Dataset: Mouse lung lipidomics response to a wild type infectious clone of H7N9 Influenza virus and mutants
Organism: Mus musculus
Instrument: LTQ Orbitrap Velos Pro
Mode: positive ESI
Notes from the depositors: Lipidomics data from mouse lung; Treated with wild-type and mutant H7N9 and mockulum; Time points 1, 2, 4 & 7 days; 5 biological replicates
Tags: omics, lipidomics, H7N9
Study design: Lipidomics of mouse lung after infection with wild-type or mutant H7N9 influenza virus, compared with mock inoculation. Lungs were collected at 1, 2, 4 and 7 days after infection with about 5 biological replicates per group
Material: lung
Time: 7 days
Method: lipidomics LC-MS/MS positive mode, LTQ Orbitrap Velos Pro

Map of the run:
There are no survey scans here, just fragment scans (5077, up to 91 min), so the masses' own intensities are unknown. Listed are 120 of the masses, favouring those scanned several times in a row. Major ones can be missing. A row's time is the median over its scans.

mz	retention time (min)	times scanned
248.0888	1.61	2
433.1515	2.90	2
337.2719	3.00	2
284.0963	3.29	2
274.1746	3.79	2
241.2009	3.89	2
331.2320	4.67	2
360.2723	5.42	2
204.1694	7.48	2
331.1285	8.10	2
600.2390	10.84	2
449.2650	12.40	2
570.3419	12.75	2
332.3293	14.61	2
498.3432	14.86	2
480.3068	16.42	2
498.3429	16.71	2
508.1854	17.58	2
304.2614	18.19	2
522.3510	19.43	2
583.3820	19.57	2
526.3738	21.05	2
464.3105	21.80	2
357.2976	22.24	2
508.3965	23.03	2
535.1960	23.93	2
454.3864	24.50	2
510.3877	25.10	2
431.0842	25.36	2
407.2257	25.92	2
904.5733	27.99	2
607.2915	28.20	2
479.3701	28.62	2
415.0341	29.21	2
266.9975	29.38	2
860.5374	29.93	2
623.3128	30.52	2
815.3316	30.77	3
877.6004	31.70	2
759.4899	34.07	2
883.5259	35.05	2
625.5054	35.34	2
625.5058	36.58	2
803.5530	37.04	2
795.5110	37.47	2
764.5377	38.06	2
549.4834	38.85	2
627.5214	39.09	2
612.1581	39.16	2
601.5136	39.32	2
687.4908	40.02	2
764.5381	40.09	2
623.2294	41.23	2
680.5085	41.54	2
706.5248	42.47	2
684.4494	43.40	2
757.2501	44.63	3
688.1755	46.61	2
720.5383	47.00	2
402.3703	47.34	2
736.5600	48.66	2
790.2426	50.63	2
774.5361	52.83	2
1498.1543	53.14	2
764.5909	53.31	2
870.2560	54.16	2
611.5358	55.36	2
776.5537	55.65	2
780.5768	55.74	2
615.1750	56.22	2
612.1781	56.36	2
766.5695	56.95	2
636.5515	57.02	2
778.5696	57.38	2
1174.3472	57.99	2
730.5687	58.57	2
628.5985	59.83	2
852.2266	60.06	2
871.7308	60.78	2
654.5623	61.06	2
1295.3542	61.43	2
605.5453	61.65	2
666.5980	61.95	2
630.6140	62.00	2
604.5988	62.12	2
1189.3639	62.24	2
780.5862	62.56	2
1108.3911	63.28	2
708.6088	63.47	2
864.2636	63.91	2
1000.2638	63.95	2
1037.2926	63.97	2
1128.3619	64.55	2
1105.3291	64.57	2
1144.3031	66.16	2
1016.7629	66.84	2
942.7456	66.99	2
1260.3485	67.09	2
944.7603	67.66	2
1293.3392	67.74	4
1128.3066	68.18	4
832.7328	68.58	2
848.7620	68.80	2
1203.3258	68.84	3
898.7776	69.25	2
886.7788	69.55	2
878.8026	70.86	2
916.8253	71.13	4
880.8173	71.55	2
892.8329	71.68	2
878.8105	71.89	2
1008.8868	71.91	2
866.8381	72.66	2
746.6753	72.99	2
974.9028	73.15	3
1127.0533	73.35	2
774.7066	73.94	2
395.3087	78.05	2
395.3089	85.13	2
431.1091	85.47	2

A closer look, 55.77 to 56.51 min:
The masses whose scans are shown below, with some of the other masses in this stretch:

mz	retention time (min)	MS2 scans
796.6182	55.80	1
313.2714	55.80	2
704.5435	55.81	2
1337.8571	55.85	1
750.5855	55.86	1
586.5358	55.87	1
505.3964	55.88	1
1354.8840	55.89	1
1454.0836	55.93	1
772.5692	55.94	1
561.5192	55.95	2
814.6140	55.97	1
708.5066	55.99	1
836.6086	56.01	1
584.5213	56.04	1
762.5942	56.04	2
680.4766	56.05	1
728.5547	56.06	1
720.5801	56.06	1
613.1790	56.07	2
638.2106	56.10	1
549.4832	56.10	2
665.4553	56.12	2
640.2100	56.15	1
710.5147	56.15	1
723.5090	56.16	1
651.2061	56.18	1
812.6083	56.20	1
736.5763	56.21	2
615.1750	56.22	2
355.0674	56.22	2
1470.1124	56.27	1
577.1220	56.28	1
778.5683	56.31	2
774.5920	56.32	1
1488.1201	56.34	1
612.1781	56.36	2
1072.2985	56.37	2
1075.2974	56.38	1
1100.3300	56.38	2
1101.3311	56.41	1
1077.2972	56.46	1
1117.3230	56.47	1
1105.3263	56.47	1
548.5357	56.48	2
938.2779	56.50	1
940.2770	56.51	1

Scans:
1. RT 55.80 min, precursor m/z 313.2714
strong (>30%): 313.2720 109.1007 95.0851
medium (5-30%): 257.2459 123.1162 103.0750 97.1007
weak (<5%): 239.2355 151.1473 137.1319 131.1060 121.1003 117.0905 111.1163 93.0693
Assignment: Ion formula C19H37O3+; adduct and structure open.
Annotated peaks: 313.2720 = precursor; 257.2459 = C16H33O2+ (loss of C3H4O); 239.2355 = C16H31O+ (loss of C3H6O2); 137.1319 = C10H17+; 123.1162 = C9H15+; 121.1003 = C9H13+; 117.0905 = C6H13O2+; 111.1163 = C8H15+; 109.1007 = C8H13+; 103.0750 = C5H11O2+; 97.1007 = C7H13+; 95.0851 = C7H11+

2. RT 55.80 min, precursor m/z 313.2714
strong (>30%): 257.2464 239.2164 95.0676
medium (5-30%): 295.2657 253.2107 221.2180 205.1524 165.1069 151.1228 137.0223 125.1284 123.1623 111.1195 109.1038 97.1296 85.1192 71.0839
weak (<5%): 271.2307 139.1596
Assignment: Ion formula C19H37O3+; adduct and structure open. Much of the strong signal is not assigned to this ion.

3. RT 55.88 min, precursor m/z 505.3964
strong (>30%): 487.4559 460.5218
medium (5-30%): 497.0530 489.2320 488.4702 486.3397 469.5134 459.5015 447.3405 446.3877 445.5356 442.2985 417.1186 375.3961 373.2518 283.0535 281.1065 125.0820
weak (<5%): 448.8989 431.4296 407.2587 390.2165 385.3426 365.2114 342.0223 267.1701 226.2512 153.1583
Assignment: Tentative composition C30H53N2O4+. This scan alone may not settle the call. Much of the strong signal is not assigned to this ion.

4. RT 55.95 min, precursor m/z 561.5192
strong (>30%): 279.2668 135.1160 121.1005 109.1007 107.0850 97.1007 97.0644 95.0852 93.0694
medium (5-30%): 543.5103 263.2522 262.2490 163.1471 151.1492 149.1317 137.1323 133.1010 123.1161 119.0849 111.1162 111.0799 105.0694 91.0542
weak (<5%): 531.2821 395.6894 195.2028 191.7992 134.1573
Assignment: Tentative composition C37H69O3+.
Annotated peaks: 543.5103 = C37H67O2+ (loss of H2O); 279.2668 = C19H35O+; 163.1471 = C12H19+; 149.1317 = C11H17+; 137.1323 = C10H17+; 135.1160 = C10H15+; 133.1010 = C10H13+; 123.1161 = C9H15+; 121.1005 = C9H13+; 119.0849 = C9H11+; 111.1162 = C8H15+; 111.0799 = C7H11O+; 109.1007 = C8H13+; 107.0850 = C8H11+; 105.0694 = C8H9+; 97.1007 = C7H13+; 97.0644 = C6H9O+; 95.0852 = C7H11+; 93.0694 = C7H9+; 91.0542 = C7H7+

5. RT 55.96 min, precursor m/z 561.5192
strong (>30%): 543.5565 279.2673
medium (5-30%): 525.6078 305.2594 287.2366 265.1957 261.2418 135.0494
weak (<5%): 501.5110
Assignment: Likely formula C37H68O3 ([M+H]+, ion C37H69O3+). This scan alone may not settle the call.
Annotated peaks: 287.2366 = C20H31O+; 279.2673 = C19H35O+; 261.2418 = C15H33O3+

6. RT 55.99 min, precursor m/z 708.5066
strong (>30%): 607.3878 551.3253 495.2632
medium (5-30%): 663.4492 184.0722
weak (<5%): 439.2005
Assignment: Mass differences fit C2H7N to 663.4492. Ranked ion formulas (unconfirmed): C44H71NO4P+ 0.11. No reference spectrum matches.

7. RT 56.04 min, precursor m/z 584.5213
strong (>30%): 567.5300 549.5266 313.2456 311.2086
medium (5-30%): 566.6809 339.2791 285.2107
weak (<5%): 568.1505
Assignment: Tentative composition C35H70NO5+. Much of the strong signal is not assigned to this ion.

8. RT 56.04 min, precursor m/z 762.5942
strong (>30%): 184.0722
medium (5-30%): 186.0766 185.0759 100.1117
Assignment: Level 3: PC 34:0 | C42H84NO8P | [M+H]+.
Annotated peaks: 184.0722 = C5H15NO4P+; 100.1117 = C6H14N+

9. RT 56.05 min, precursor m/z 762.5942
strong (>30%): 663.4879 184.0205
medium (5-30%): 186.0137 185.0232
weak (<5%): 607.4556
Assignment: Ion formula C42H85NO8P+; adduct and structure open. This scan alone may not settle the call.

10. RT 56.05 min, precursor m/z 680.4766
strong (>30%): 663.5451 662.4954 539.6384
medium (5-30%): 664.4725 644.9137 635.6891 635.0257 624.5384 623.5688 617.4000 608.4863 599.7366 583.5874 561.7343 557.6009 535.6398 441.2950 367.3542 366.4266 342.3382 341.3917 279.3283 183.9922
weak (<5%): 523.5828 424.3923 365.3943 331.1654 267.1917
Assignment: Tentative composition C42H67NO4P+. Another ion of the same compound would help confirm this. Much of the strong signal is not assigned to this ion.

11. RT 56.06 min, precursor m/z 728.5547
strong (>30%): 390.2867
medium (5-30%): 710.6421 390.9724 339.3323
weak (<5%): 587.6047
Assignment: Tentative composition C41H79NO7P+. This scan alone may not settle the call.

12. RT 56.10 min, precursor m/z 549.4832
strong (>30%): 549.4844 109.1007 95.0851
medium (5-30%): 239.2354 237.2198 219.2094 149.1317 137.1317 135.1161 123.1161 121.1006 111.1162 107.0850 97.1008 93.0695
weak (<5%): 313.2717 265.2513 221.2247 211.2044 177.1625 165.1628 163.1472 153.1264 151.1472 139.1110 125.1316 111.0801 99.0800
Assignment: Likely formula C35H66O5 ([M+H-H2O]+, ion C35H65O4+).
Annotated peaks: 549.4844 = precursor; 313.2717 = C19H37O3+; 265.2513 = C18H33O+; 239.2354 = C16H31O+; 237.2198 = C16H29O+; 219.2094 = C16H27+; 211.2044 = C14H27O+; 177.1625 = C13H21+; 163.1472 = C12H19+; 153.1264 = C10H17O+; 151.1472 = C11H19+; 149.1317 = C11H17+; 139.1110 = C9H15O+; 137.1317 = C10H17+; 135.1161 = C10H15+; 125.1316 = C9H17+; 123.1161 = C9H15+; 121.1006 = C9H13+; 111.1162 = C8H15+; 111.0801 = C7H11O+; 109.1007 = C8H13+; 107.0850 = C8H11+; 97.1008 = C7H13+; 95.0851 = C7H11+; 93.0695 = C7H9+

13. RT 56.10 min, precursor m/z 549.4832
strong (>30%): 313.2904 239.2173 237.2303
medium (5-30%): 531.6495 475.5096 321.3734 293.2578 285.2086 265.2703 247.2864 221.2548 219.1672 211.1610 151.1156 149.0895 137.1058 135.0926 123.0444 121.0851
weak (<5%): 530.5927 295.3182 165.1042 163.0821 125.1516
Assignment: Ion formula C35H65O4+; adduct and structure open. This scan alone may not settle the call.

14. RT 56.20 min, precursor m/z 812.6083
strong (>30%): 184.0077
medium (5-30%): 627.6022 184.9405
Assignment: Tentative composition C44H88NNaO8P+.

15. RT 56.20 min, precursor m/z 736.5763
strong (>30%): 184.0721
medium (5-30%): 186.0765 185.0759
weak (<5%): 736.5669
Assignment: Tentatively the lipid PC O-32:0;O (C40H82NO8P, [M+H]+).
Annotated peaks: 184.0721 = C5H15NO4P+

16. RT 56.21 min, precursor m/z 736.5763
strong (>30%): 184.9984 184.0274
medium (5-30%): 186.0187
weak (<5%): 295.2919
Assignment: Tentative composition C40H83NO8P+. Likely class: Glycerophospholipids. This scan alone may not settle the call.
Annotated peaks: 184.9984 = C7H6O4P+; 184.0274 = C8H9O3P+•

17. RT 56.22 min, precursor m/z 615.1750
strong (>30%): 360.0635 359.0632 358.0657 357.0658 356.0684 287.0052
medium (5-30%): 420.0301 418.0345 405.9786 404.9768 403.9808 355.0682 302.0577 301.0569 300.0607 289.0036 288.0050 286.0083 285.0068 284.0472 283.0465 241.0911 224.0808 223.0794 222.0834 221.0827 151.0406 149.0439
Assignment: Small ions: 149.0439 C5H9O5+. Ranked ion formulas (unconfirmed): C33H31N2O8S+ 0.16. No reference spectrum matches.

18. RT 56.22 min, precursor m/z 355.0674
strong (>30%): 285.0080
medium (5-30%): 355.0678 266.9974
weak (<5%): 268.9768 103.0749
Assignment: Reads as siloxane background ion.

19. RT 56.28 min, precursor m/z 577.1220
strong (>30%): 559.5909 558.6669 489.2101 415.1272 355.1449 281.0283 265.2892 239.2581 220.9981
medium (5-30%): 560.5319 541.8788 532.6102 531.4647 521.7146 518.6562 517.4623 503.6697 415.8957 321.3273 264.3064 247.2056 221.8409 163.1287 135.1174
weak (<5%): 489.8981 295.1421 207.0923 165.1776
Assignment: Reads as siloxane background ion. This scan alone may not settle the call.

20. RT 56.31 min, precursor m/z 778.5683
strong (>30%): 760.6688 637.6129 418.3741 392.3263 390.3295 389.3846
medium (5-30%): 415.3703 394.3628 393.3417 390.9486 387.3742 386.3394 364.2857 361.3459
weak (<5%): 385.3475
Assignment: Tentative composition C45H81NO7P+. This scan alone may not settle the call.

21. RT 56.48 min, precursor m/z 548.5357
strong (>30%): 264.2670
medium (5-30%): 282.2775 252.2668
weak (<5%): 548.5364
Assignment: Fragments are those of a ceramide. Mass fits Cer 18:1;O2/18:0, C36H71NO3, as [M+H-H2O]+.
Annotated peaks: 548.5364 = precursor; 282.2775 = C18H36NO+; 264.2670 = C18H34N+; 252.2668 = C17H34N+

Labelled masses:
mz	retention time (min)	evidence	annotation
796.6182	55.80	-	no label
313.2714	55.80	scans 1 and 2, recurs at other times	C19H37O3+ (perhaps background, or a peak's tail)
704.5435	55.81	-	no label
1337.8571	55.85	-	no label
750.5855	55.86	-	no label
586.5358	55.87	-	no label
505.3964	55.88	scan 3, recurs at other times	tentatively C30H53N2O4+ (the spectrum may be mixed) (perhaps background, or a peak's tail)
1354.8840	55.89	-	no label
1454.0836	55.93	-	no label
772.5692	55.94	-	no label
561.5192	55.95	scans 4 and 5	probably C37H68O3 [M+H]+
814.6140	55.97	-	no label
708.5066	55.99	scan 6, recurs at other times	no label (perhaps background, or a peak's tail)
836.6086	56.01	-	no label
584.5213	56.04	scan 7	tentatively C35H70NO5+ (the spectrum may be mixed)
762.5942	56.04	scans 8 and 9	PC 34:0, C42H84NO8P [M+H]+
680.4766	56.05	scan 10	tentatively C42H67NO4P+ (the spectrum may be mixed)
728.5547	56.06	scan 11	tentatively C41H79NO7P+
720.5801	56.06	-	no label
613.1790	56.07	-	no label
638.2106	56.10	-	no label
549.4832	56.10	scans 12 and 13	probably C35H66O5 [M+H-H2O]+
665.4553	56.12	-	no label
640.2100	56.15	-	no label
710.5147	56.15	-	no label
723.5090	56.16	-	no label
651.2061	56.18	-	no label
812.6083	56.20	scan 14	tentatively C44H88NNaO8P+
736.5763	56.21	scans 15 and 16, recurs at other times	tentatively PC O-32:0;O, C40H82NO8P [M+H]+ (perhaps background, or a peak's tail)
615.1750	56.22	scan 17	no label
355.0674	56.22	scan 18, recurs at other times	probably a siloxane background ion (perhaps background, or a peak's tail)
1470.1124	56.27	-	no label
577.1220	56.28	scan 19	probably a siloxane background ion
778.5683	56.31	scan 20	tentatively C45H81NO7P+
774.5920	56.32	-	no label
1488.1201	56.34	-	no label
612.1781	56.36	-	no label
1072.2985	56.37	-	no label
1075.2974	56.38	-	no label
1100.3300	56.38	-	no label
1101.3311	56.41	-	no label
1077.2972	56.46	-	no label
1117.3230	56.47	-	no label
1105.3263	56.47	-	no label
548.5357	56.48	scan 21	Cer 18:1;O2/18:0, C36H71NO3 [M+H-H2O]+
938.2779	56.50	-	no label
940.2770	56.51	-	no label